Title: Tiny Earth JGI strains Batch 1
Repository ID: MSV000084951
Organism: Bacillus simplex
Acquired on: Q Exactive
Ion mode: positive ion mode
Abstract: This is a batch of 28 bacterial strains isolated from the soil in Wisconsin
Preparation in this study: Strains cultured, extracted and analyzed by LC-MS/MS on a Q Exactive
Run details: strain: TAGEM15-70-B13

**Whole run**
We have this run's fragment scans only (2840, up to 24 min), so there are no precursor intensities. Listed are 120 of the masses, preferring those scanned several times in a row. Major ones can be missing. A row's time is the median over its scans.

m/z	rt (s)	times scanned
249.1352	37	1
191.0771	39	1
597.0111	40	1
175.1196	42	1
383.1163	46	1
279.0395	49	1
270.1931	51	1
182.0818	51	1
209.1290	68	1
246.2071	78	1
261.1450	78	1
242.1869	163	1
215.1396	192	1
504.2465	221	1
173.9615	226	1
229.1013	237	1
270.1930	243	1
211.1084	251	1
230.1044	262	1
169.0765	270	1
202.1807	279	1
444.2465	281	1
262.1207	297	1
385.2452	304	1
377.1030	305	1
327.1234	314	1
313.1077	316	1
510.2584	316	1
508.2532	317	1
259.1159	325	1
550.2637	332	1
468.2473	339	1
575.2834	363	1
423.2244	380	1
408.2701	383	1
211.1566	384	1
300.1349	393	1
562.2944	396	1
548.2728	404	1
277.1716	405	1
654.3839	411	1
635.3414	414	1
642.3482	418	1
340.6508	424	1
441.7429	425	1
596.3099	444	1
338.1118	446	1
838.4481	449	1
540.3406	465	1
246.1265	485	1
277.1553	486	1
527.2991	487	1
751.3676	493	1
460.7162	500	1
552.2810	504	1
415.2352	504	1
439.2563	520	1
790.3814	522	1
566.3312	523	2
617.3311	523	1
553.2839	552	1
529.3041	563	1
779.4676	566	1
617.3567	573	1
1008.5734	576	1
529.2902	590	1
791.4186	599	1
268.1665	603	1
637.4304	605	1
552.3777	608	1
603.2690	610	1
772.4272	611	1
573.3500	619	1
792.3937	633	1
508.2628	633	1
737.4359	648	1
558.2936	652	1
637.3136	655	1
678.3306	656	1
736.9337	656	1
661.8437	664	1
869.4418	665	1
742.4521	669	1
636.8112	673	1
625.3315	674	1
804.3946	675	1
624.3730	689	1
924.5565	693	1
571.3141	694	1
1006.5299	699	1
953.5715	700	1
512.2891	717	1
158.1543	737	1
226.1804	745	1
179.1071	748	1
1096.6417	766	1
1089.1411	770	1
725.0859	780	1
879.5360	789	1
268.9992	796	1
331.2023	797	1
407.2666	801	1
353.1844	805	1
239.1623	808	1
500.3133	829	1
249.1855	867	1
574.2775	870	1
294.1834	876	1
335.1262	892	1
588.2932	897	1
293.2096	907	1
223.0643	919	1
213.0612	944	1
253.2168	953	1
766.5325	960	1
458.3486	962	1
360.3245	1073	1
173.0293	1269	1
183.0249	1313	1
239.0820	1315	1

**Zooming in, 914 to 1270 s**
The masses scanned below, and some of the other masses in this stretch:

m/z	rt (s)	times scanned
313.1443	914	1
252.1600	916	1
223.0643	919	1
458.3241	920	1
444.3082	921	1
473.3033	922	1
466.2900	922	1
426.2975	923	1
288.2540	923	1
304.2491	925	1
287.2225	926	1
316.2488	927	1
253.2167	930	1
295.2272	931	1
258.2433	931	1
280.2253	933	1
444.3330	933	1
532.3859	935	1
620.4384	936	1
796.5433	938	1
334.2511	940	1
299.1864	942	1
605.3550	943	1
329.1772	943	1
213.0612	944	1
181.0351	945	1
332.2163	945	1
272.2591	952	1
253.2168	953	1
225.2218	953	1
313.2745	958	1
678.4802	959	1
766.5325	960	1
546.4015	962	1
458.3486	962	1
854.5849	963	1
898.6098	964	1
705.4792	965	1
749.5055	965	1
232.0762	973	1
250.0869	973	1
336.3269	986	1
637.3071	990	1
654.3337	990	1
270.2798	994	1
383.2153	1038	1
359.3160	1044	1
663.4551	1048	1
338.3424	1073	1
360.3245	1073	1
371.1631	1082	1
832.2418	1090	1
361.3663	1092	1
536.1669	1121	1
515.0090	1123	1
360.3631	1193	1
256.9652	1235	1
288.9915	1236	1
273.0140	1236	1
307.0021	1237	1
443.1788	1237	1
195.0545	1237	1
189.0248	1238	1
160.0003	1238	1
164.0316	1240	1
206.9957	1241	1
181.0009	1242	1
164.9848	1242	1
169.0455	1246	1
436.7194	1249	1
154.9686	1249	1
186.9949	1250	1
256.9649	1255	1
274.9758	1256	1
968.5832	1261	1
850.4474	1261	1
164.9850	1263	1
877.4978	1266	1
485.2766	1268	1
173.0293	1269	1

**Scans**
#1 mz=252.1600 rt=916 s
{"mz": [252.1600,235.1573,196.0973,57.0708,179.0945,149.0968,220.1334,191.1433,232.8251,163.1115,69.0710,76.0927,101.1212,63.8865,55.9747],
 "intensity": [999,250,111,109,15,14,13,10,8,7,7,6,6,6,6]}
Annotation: 2,6-Di-tert-butyl-4-nitrophenol, C14H21NO3, [M+H]+, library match (level 2). SMILES CC(C)(C)c1cc([N+](=O)[O-])cc(C(C)(C)C)c1O.
Fragment ions:
252.1600 = C14H22NO3+ precursor
235.1573 = C14H21NO2+•
220.1334 = C13H18NO2+ (CH4O lost)
196.0973 = C10H14NO3+ from *c1cc([N+](=O)[O-])cc(C(C)(C)C)c1O
191.1433 = C13H19O+ (CH3NO2 lost)
163.1115 = C11H15O+ (C3H7NO2 lost)
149.0968 = C10H13O+ (C4H9NO2 lost)
57.0708 = C4H9+ from *C(C)(C)C

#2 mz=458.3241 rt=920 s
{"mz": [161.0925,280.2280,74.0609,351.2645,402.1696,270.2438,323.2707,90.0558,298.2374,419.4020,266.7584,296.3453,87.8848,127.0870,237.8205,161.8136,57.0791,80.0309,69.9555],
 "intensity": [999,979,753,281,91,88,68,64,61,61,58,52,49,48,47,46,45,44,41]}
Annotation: By mass alone: 161.0925 C6H13N2O3+, 90.0558 C3H8NO2+. No confident formula. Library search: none.

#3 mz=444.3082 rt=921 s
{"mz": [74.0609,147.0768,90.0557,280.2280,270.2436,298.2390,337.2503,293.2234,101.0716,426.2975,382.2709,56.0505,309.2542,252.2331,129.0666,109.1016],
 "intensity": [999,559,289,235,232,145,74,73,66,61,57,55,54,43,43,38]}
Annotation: C22H42N3O6+; most likely C22H41N3O6 as [M+H]+. No structure assigned. Confidence 0.97.
Fragment ions:
426.2975 = C22H40N3O5+ (H2O lost)
382.2709 = C20H36N3O4+ (C2H6O2 lost)
337.2503 = C19H33N2O3+ (C3H9NO3 lost)
309.2542 = C18H33N2O2+ (C4H9NO4 lost)
298.2390 = C17H32NO3+ (C5H10N2O3 lost)
293.2234 = C17H29N2O2+ (C5H13NO4 lost)
280.2280 = C17H30NO2+ (C5H12N2O4 lost)
270.2436 = C16H32NO2+ (C6H10N2O4 lost)
252.2331 = C16H30NO+ (C6H12N2O5 lost)
147.0768 = C5H11N2O3+
129.0666 = C5H9N2O2+
101.0716 = C4H9N2O+
90.0557 = C3H8NO2+
74.0609 = C3H8NO+
56.0505 = C3H6N+

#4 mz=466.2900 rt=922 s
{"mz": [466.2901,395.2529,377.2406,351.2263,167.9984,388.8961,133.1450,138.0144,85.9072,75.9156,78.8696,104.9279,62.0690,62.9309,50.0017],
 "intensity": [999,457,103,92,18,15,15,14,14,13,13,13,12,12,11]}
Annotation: Appears at about the same time as scan 3, and the two masses fit one molecule, C22H41N3O6, as [M+H]+ there and [M+Na]+ here. So this ion is probably C22H41N3NaO6+.
Fragment ions:
466.2901 = C22H41N3NaO6+ precursor
395.2529 = C19H36N2NaO5+ (C3H5NO lost)
351.2263 = C17H32N2NaO4+ (C5H9NO2 lost)

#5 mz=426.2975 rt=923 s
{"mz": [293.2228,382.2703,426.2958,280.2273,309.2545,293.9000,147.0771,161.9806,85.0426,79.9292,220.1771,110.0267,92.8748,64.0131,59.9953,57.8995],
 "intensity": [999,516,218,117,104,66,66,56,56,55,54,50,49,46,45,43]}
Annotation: Appears at about the same time as scan 3, and the two masses fit one molecule, C22H41N3O6, as [M+H]+ there and [M+H-H2O]+ here. So this ion is probably C22H40N3O5+.
Fragment ions:
426.2958 = C22H40N3O5+ precursor
382.2703 = C20H36N3O4+ (C2H4O lost)
309.2545 = C18H33N2O2+ (C4H7NO3 lost)
293.2228 = C17H29N2O2+ (C5H11NO3 lost)
280.2273 = C17H30NO2+ (C5H10N2O3 lost)
147.0771 = C5H11N2O3+

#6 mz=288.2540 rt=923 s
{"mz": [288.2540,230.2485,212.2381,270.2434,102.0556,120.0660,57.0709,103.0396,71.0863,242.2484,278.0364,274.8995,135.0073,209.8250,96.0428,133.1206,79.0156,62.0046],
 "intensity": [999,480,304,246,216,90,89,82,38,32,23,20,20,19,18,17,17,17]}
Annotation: C16H34NO3+; most likely C16H33NO3 as [M+H]+. No structure assigned. Confidence 0.96.
Fragment ions:
288.2540 = C16H34NO3+ precursor
270.2434 = C16H32NO2+ (H2O lost)
242.2484 = C15H32NO+ (CH2O2 lost)
230.2485 = C14H32NO+ (C2H2O2 lost)
212.2381 = C14H30N+ (C2H4O3 lost)
120.0660 = C4H10NO3+ (C12H24 lost)
103.0396 = C4H7O3+ (C12H27N lost)
102.0556 = C4H8NO2+ (C12H26O lost)
71.0863 = C5H11+
57.0709 = C4H9+

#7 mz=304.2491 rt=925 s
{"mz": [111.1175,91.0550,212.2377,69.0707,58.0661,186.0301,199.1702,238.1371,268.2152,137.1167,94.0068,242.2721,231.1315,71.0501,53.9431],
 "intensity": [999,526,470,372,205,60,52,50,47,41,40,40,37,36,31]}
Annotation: The ion is C16H34NO4+. Confidence 0.99.
Fragment ions:
212.2377 = C14H30N+ (C2H4O4 lost)
199.1702 = C12H23O2+ (C4H11NO2 lost)
111.1175 = C8H15+ (C8H19NO4 lost)
91.0550 = C7H7+
69.0707 = C5H9+

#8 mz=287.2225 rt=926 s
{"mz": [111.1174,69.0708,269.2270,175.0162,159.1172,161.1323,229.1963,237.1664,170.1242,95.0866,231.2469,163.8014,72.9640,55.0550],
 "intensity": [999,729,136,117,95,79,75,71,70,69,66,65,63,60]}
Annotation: [M+H]+ of C16H30O4; a weak lead is 2,2,4-Trimethyl-1,3-pentadienol diisobutyrate, CC(C)C(=O)OCC(C)(C)C(OC(=O)C(C)C)C(C)C or something close to it. Confidence 0.56. Class: Carboxylic acids and derivatives. This scan alone may not settle the call.
Fragment ions:
111.1174 = C8H15+ (C8H16O4 lost)
95.0866 = C7H11+ (C9H20O4 lost)
69.0708 = C5H9+
55.0550 = C4H7+
Candidates for C16H30O4 [M+H]+, with the chance of each:
2,2,4-Trimethyl-1,3-pentadienol diisobutyrate, CC(C)C(=O)OCC(C)(C)C(OC(=O)C(C)C)C(C)C: 0.42
CCCC(=O)OC(C(C)C)C(C)(C)COC(=O)C(C)C: 0.04
[2,2,4-trimethyl-3-(2-methylpropanoyloxy)pentyl] butanoate, CCCC(=O)OCC(C)(C)C(OC(=O)C(C)C)C(C)C: 0.03
not listed: 0.51

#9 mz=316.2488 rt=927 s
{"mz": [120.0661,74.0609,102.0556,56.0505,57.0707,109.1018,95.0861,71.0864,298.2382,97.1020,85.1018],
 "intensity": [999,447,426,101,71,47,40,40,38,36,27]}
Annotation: The ion is C17H34NO4+. Confidence 1.00. Class: Carboxylic acids and derivatives.
Fragment ions:
120.0661 = C4H10NO3+ (C13H24O lost)
109.1018 = C8H13+
102.0556 = C4H8NO2+
95.0861 = C7H11+
74.0609 = C3H8NO+
57.0707 = C4H9+
56.0505 = C3H6N+

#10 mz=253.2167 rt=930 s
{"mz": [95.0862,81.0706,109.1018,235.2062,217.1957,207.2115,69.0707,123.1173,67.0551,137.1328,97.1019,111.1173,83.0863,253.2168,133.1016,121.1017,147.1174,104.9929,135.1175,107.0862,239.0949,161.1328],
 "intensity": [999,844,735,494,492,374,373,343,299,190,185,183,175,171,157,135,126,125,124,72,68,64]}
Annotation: The ion is C16H29O2+. Confidence 1.00.
Fragment ions:
253.2168 = C16H29O2+ precursor
235.2062 = C16H27O+ (H2O lost)
217.1957 = C16H25+ (2 H2O lost)
207.2115 = C15H27+ (CH2O2 lost)
137.1328 = C10H17+ (C6H12O2 lost)
135.1175 = C10H15+ (C6H14O2 lost)
133.1016 = C10H13+
123.1173 = C9H15+ (C7H14O2 lost)
121.1017 = C9H13+ (C7H16O2 lost)
111.1173 = C8H15+ (C8H14O2 lost)
109.1018 = C8H13+ (C8H16O2 lost)
107.0862 = C8H11+ (C8H18O2 lost)
97.1019 = C7H13+ (C9H16O2 lost)
95.0862 = C7H11+ (C9H18O2 lost)
83.0863 = C6H11+ (C10H18O2 lost)
81.0706 = C6H9+ (C10H20O2 lost)
69.0707 = C5H9+ (C11H20O2 lost)
67.0551 = C5H7+ (C11H22O2 lost)

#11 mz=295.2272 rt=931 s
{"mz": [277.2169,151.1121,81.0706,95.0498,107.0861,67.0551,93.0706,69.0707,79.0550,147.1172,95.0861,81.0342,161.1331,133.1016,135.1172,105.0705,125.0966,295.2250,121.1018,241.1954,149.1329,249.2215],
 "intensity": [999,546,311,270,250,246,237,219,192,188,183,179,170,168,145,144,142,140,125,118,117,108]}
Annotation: A weak lead: FA 18:3;O, C18H30O3, [M+H]+. Confidence 0.55.
Fragment ions:
295.2250 = C18H31O3+ precursor
277.2169 = C18H29O2+ (H2O lost)
249.2215 = C17H29O+ (CH2O2 lost)
241.1954 = C18H25+ (3 H2O lost)
161.1331 = C12H17+ (C6H14O3 lost)
151.1121 = C10H15O+ (C8H16O2 lost)
149.1329 = C11H17+ (C7H14O3 lost)
147.1172 = C11H15+ (C7H16O3 lost)
135.1172 = C10H15+ (C8H16O3 lost)
133.1016 = C10H13+ (C8H18O3 lost)
125.0966 = C8H13O+ (C10H18O2 lost)
121.1018 = C9H13+ (C9H18O3 lost)
107.0861 = C8H11+ (C10H20O3 lost)
105.0705 = C8H9+ (C10H22O3 lost)
95.0861 = C7H11+
95.0498 = C6H7O+
93.0706 = C7H9+
81.0706 = C6H9+
81.0342 = C5H5O+
79.0550 = C6H7+
69.0707 = C5H9+
67.0551 = C5H7+

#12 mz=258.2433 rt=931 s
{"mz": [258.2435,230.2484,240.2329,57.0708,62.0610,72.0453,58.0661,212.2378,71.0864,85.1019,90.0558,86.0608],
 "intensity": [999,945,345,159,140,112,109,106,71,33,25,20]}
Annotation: C15H32NO2+; most likely C15H31NO2 as [M+H]+. No structure assigned. Confidence 0.93. Class: Carboxylic acids and derivatives.
Fragment ions:
258.2435 = C15H32NO2+ precursor
240.2329 = C15H30NO+ (H2O lost)
230.2484 = C14H32NO+ (CO lost)
212.2378 = C14H30N+ (CH2O2 lost)
72.0453 = C3H6NO+ (C12H26O lost)
71.0864 = C5H11+ (C10H21NO2 lost)
62.0610 = C2H8NO+ (C13H24O lost)
58.0661 = C3H8N+
57.0708 = C4H9+
Candidates for C15H31NO2 [M+H]+, with the chance of each:
CCCCCCCCCCCCN(C=O)CCO (in silico): 0.20
not listed: 0.80

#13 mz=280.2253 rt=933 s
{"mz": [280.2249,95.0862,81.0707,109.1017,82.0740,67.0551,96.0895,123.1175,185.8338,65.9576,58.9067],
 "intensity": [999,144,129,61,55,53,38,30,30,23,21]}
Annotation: Appears at about the same time as scan 12, and the two masses fit one molecule, C15H31NO2, as [M+H]+ there and [M+Na]+ here. So this ion is probably C15H31NNaO2+.
Fragment ions:
280.2249 = C15H31NNaO2+ precursor
123.1175 = C9H15+
109.1017 = C8H13+
95.0862 = C7H11+
81.0707 = C6H9+
67.0551 = C5H7+

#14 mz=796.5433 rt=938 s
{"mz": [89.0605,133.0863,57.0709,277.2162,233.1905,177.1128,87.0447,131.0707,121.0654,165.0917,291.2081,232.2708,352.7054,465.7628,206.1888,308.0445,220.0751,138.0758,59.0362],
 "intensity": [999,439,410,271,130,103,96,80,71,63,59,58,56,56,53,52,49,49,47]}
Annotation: C40H78NO14+; most likely C40H74O14 as [M+NH4]+. No structure assigned. Confidence 0.94. Class: Benzene and substituted derivatives.
Fragment ions:
233.1905 = C16H25O+
177.1128 = C8H17O4+
165.0917 = C10H13O2+
133.0863 = C6H13O3+
131.0707 = C6H11O3+
121.0654 = C8H9O+
89.0605 = C4H9O2+
87.0447 = C4H7O2+
57.0709 = C4H9+
Candidates for C40H74O14 [M+NH4]+, with the chance of each:
Triton X-100.13, CC(C)(C)CC(C)(C)c1ccc(OCCOCCOCCOCCOCCOCCOCCOCCOCCOCCOCCOCCOCCO)cc1: 0.48
CCCCCCCCc1ccc(OCCOCCOCCOCCOCCOCCOCCOCCOCCOCCOCCOCCOCCO)cc1: 0.15
not listed: 0.37

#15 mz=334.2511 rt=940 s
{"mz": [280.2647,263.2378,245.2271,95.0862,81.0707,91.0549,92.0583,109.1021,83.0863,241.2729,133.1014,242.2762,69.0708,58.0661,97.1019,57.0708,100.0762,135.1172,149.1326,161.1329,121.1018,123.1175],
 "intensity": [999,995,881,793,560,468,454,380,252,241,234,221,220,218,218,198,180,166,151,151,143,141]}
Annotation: By mass alone: 161.1329 C12H17+, 149.1326 C11H17+, 135.1172 C10H15+, 133.1014 C10H13+, 123.1175 C9H15+, 121.1018 C9H13+, 109.1021 C8H13+, 100.0762 C5H10NO+, 97.1019 C7H13+, 95.0862 C7H11+, 91.0549 C7H7+, 83.0863 C6H11+, 81.0707 C6H9+. No confident formula. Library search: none.

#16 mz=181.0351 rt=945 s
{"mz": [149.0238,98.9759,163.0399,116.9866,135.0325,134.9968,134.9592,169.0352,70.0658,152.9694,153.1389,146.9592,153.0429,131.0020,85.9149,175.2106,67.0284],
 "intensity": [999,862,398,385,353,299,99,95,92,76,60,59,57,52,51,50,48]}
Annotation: No confident formula. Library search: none.

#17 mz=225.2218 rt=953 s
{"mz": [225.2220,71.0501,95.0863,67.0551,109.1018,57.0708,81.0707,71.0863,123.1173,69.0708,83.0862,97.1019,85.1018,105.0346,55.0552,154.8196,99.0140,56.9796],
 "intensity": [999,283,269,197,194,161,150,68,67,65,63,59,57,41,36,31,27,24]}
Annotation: The ion is C15H29O+. Confidence 1.00.
Fragment ions:
225.2220 = C15H29O+ precursor
123.1173 = C9H15+ (C6H14O lost)
109.1018 = C8H13+ (C7H16O lost)
97.1019 = C7H13+ (C8H16O lost)
95.0863 = C7H11+ (C8H18O lost)
85.1018 = C6H13+ (C9H16O lost)
83.0862 = C6H11+ (C9H18O lost)
81.0707 = C6H9+ (C9H20O lost)
71.0863 = C5H11+ (C10H18O lost)
71.0501 = C4H7O+ (C11H22 lost)
69.0708 = C5H9+ (C10H20O lost)
67.0551 = C5H7+ (C10H22O lost)
57.0708 = C4H9+ (C11H20O lost)
55.0552 = C4H7+ (C11H22O lost)
Candidates, with the chance of each:
pentadec-2-en-4-one, CC=CC(=O)CCCCCCCCCCC as [M+H]+: 0.08
2-hydroxypentadecan-4-one, CCCCCCCCCCCC(=O)CC(C)O as [M+H-H2O]+: 0.04
1-hydroxypentadecan-4-one, CCCCCCCCCCCC(=O)CCCO as [M+H-H2O]+: 0.03
pentadec-3-en-2-one, CCCCCCCCCCCC=CC(C)=O as [M+H]+: 0.03
not listed: 0.82

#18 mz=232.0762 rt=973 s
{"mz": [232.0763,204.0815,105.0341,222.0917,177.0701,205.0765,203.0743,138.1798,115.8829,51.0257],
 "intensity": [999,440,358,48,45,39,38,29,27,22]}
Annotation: The ion is C16H10NO+. Confidence 1.00. Class: Benzene and substituted derivatives.
Fragment ions:
232.0763 = C16H10NO+ precursor
204.0815 = C15H10N+ (CO lost)
177.0701 = C14H9+ (C2HNO lost)
105.0341 = C7H5O+ (C9H5N lost)

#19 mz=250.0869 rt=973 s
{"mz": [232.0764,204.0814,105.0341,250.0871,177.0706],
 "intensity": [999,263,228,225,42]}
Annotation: The ion is C16H12NO2+. Confidence 1.00.
Fragment ions:
250.0871 = C16H12NO2+ precursor
232.0764 = C16H10NO+ (H2O lost)
204.0814 = C15H10N+ (CH2O2 lost)
177.0706 = C14H9+ (C2H3NO2 lost)
105.0341 = C7H5O+ (C9H7NO lost)

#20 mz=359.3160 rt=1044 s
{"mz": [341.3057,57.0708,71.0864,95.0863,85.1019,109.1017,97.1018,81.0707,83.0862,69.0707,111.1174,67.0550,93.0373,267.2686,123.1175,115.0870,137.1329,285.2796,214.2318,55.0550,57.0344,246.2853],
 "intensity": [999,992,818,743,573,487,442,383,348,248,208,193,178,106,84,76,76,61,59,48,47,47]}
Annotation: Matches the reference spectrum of MG 18:0: C21H42O4, ion [M+H]+. Compound class: monoacylglycerol.
Fragment ions:
341.3057 = C21H41O3+ (H2O lost)
285.2796 = C18H37O2+ (C3H6O2 lost)
267.2686 = C18H35O+ (C3H8O3 lost)
137.1329 = C10H17+
123.1175 = C9H15+
111.1174 = C8H15+
109.1017 = C8H13+
97.1018 = C7H13+
95.0863 = C7H11+
85.1019 = C6H13+
83.0862 = C6H11+
81.0707 = C6H9+
71.0864 = C5H11+
69.0707 = C5H9+
67.0550 = C5H7+
57.0708 = C4H9+
57.0344 = C3H5O+
55.0550 = C4H7+

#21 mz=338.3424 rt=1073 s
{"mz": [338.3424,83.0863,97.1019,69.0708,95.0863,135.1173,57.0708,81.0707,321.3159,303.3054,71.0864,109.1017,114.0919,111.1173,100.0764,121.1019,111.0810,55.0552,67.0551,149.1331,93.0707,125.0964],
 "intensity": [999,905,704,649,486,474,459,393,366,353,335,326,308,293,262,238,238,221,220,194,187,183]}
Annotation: C22H44NO+; most likely C22H43NO as [M+H]+. No structure assigned. Confidence 0.95.
Fragment ions:
338.3424 = C22H44NO+ precursor
321.3159 = C22H41O+ (NH3 lost)
303.3054 = C22H39+ (H2O + NH3 lost)
149.1331 = C11H17+
135.1173 = C10H15+
125.0964 = C8H13O+
121.1019 = C9H13+
114.0919 = C6H12NO+
111.1173 = C8H15+
111.0810 = C7H11O+
109.1017 = C8H13+
100.0764 = C5H10NO+
97.1019 = C7H13+
95.0863 = C7H11+
93.0707 = C7H9+
83.0863 = C6H11+
81.0707 = C6H9+
71.0864 = C5H11+
69.0708 = C5H9+
67.0551 = C5H7+
57.0708 = C4H9+
55.0552 = C4H7+

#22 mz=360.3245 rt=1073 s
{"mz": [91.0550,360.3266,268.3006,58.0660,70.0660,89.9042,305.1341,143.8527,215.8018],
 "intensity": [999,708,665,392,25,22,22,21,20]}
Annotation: Comes out with scan 21, and the two masses fit one molecule, C22H43NO, as [M+H]+ there and [M+Na]+ here. A weak lead: FA 22:1 amide, C22H43NO, [M+Na]+. This ion alone may not settle the call. Confidence 0.91.
Fragment ions:
360.3266 = C22H43NNaO+ precursor
268.3006 = C18H38N+ (C4H5NaO lost)
91.0550 = C7H7+
58.0660 = C3H8N+

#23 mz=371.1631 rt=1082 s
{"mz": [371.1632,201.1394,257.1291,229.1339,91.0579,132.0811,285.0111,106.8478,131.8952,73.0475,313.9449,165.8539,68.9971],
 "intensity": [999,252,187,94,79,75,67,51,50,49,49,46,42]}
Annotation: Reads as siloxane background ion. This scan alone may not settle the call. Confidence 0.93.

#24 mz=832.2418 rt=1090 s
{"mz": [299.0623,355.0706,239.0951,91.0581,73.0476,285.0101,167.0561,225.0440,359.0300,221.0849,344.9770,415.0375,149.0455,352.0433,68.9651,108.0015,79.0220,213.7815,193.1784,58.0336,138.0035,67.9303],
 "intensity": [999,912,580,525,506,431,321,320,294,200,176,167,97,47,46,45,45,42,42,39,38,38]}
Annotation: Reads as siloxane background ion. Confidence 0.95.

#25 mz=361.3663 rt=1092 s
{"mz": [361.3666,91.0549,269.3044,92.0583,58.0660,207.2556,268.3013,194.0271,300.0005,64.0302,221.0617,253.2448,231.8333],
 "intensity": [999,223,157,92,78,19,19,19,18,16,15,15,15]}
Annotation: [M]+ of C25H46N: Cetalkonium, CCCCCCCCCCCCCCCC[N+](C)(C)Cc1ccccc1, or an isomer much like it. The selected precursor is its M+1 isotope peak. Confidence 0.90.

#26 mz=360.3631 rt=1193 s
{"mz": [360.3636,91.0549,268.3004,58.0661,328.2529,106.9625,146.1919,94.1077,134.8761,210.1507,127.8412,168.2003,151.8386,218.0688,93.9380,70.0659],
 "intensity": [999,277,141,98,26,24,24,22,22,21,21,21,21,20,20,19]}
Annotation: [M]+ of C25H46N; probably Cetalkonium, CCCCCCCCCCCCCCCC[N+](C)(C)Cc1ccccc1 or a near isomer. Confidence 0.84. Class: Benzene and substituted derivatives. This scan alone may not settle the call.
Fragment ions:
360.3636 = C25H46N+ precursor
268.3004 = C18H38N+ (C7H8 lost)
91.0549 = C7H7+
70.0659 = C4H8N+
58.0661 = C3H8N+

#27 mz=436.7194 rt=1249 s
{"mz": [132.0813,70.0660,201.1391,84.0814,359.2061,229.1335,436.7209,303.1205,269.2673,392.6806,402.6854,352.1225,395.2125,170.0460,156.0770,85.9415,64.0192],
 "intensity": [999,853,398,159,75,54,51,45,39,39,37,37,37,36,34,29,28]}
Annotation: By mass alone: 132.0813 C9H10N+, 84.0814 C5H10N+. No confident formula. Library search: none.

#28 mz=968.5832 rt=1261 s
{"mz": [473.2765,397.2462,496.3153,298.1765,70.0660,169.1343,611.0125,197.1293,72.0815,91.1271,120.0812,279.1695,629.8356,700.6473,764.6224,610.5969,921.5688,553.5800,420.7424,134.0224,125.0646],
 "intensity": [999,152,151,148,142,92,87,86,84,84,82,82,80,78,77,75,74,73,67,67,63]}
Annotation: Tentative composition C49H78N9O11+. Confidence 0.79.
Fragment ions:
298.1765 = C14H24N3O4+
279.1695 = C11H19N8O+
197.1293 = C10H17N2O2+
169.1343 = C9H17N2O+
120.0812 = C8H10N+
72.0815 = C4H10N+
70.0660 = C4H8N+

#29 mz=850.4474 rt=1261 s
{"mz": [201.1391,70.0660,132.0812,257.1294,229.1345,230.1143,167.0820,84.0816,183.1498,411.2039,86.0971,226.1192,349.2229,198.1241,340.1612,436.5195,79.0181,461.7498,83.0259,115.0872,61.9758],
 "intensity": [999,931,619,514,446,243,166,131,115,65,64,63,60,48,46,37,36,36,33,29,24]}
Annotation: Tentative composition C42H60N9O10+. Confidence 0.51.
Fragment ions:
349.2229 = C17H33O7+
340.1612 = C13H26NO9+
257.1294 = C15H17N2O2+
230.1143 = C9H16N3O4+
229.1345 = C14H17N2O+
226.1192 = C10H16N3O3+
201.1391 = C13H17N2+
198.1241 = C9H16N3O2+
183.1498 = C10H19N2O+
167.0820 = C8H11N2O2+
132.0812 = C9H10N+
86.0971 = C5H12N+
84.0816 = C5H10N+
70.0660 = C4H8N+

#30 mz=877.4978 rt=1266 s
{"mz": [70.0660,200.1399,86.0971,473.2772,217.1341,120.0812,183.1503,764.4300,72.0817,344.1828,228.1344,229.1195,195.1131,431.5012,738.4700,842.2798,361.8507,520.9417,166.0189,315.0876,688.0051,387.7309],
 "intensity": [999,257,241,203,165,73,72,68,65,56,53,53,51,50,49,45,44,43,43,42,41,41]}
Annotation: By mass alone: 120.0812 C8H10N+, 86.0971 C5H12N+. No confident formula. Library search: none.

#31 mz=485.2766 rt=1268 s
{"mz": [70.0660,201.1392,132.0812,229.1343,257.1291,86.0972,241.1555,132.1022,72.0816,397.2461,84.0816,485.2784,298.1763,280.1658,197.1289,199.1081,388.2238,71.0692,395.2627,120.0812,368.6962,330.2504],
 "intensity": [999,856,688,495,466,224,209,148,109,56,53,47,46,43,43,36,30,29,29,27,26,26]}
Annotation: C26H37N4O5+; most likely C26H36N4O5 as [M+H]+. No structure assigned. Confidence 0.83. Class: Carboxylic acids and derivatives.
Fragment ions:
485.2784 = C26H37N4O5+ precursor
397.2461 = C19H33N4O5+ (C7H4 lost)
298.1763 = C14H24N3O4+ (C12H13NO lost)
280.1658 = C14H22N3O3+
257.1291 = C15H17N2O2+
241.1555 = C12H21N2O3+
229.1343 = C14H17N2O+
201.1392 = C13H17N2+
197.1289 = C10H17N2O2+
132.1022 = C6H14NO2+
132.0812 = C9H10N+
86.0972 = C5H12N+
84.0816 = C5H10N+
72.0816 = C4H10N+
70.0660 = C4H8N+

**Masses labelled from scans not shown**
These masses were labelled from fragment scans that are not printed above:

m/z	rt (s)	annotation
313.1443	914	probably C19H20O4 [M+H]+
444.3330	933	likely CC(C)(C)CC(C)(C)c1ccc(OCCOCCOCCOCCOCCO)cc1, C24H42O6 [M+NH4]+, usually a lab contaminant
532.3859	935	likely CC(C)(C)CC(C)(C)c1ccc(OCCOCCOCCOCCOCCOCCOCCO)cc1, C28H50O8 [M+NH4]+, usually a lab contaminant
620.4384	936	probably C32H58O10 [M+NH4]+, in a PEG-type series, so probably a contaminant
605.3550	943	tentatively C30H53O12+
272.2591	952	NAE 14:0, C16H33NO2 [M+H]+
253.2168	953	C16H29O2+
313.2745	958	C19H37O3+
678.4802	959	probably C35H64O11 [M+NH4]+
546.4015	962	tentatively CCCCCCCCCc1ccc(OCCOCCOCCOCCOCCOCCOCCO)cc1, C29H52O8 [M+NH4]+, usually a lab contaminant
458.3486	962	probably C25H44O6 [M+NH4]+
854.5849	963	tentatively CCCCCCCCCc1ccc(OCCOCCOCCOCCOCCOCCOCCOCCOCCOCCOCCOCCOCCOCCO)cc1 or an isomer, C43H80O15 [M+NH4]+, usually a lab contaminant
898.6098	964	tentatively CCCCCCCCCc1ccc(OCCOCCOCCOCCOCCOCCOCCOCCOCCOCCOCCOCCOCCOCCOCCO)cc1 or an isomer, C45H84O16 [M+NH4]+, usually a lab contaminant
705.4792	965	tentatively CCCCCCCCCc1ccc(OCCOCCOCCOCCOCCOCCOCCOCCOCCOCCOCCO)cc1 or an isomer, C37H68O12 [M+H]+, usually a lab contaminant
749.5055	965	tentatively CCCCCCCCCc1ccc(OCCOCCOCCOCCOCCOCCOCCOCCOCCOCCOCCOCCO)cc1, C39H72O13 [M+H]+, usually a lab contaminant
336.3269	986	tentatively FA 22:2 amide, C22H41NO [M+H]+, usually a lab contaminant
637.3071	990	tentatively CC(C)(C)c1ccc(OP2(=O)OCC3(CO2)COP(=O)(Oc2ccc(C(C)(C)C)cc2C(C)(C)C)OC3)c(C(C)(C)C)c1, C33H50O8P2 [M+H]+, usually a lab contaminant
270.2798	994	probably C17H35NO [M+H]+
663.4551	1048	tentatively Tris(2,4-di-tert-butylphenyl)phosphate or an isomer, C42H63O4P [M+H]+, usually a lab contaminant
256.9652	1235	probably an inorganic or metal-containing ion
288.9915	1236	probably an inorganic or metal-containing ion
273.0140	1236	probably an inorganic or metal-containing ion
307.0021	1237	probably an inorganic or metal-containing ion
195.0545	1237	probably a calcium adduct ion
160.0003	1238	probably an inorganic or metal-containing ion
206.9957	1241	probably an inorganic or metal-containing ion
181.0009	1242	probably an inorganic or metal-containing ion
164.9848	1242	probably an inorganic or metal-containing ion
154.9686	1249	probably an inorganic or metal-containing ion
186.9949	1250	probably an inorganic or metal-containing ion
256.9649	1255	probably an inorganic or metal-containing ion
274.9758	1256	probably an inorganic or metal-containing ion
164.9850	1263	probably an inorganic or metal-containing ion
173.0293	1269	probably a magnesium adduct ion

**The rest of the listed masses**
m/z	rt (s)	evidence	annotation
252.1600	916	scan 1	putatively 2,6-Di-tert-butyl-4-nitrophenol, C14H21NO3 [M+H]+, usually a lab contaminant
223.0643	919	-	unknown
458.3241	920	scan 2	unknown
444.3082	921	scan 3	probably C22H41N3O6 [M+H]+
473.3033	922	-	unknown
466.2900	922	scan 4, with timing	probably [M+Na]+ of the molecule that gives 444.3082 (C22H41N3O6)
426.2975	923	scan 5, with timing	probably [M+H-H2O]+ of the molecule that gives 444.3082 (C22H41N3O6)
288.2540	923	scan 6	probably C16H33NO3 [M+H]+
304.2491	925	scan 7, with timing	probably [M+NH4]+ of the molecule that gives 287.2225 (C16H30O4), usually a lab contaminant
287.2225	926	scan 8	tentatively 2,2,4-Trimethyl-1,3-pentadienol diisobutyrate or an isomer, C16H30O4 [M+H]+, usually a lab contaminant
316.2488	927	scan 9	C17H34NO4+
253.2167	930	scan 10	C16H29O2+
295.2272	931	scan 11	tentatively FA 18:3;O, C18H30O3 [M+H]+
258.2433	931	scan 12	probably C15H31NO2 [M+H]+
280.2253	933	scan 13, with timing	probably [M+Na]+ of the molecule that gives 258.2433 (C15H31NO2)
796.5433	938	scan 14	probably C40H74O14 [M+NH4]+, in a PEG-type series, so probably a contaminant
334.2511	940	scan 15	unknown
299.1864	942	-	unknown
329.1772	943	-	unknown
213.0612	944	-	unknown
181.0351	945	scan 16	unknown
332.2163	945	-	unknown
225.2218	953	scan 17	C15H29O+
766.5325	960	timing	probably [M+NH4]+ of the molecule that gives 749.5055 (C39H72O13), usually a lab contaminant
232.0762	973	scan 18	C16H10NO+
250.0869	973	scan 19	C16H12NO2+
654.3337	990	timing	probably [M+NH4]+ of the molecule that gives 637.3071 (C33H50O8P2), usually a lab contaminant
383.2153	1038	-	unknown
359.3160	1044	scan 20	putatively MG 18:0, C21H42O4 [M+H]+
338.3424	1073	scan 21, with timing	probably [M+H]+ of the molecule that gives 360.3245 (tentatively FA 22:1 amide), usually a lab contaminant
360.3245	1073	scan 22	tentatively FA 22:1 amide, C22H43NO [M+Na]+, usually a lab contaminant
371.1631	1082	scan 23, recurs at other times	probably a siloxane background ion (perhaps background, or a peak's tail)
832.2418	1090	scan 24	probably a siloxane background ion
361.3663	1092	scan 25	perhaps an isotope peak of C25H46N+
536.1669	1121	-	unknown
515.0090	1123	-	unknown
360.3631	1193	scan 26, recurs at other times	likely Cetalkonium or an isomer, C25H46N [M]+, usually a lab contaminant (perhaps background, or a peak's tail)
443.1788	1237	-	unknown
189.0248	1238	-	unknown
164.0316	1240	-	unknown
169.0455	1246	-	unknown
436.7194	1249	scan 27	unknown
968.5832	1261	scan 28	tentatively C49H78N9O11+
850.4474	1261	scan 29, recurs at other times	tentatively C42H60N9O10+ (perhaps background, or a peak's tail)
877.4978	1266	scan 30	unknown
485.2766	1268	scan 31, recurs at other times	probably C26H36N4O5 [M+H]+ (perhaps background, or a peak's tail)

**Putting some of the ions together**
- At 921 s, 3 masses probably come from one molecule, C22H41N3O6: 444.3082 [M+H]+, 466.2900 [M+Na]+ and 426.2975 [M+H-H2O]+.
- At 926 s, 2 masses probably come from one molecule, tentatively 2,2,4-Trimethyl-1,3-pentadienol diisobutyrate or an isomer (C16H30O4), usually a lab contaminant: 287.2225 [M+H]+ and 304.2491 [M+NH4]+.
- At 931 s, 2 masses probably come from one molecule, C15H31NO2: 258.2433 [M+H]+ and 280.2253 [M+Na]+.
- At 965 s, 2 masses probably come from one molecule, tentatively CCCCCCCCCc1ccc(OCCOCCOCCOCCOCCOCCOCCOCCOCCOCCOCCOCCO)cc1 (C39H72O13), usually a lab contaminant: 749.5055 [M+H]+ and 766.5325 [M+NH4]+.
- At 990 s, 2 masses probably come from one molecule, tentatively CC(C)(C)c1ccc(OP2(=O)OCC3(CO2)COP(=O)(Oc2ccc(C(C)(C)C)cc2C(C)(C)C)OC3)c(C(C)(C)C)c1 (C33H50O8P2), usually a lab contaminant: 637.3071 [M+H]+ and 654.3337 [M+NH4]+.
- At 1073 s, 2 masses probably come from one molecule, tentatively FA 22:1 amide (C22H43NO), usually a lab contaminant: 360.3245 [M+Na]+ and 338.3424 [M+H]+.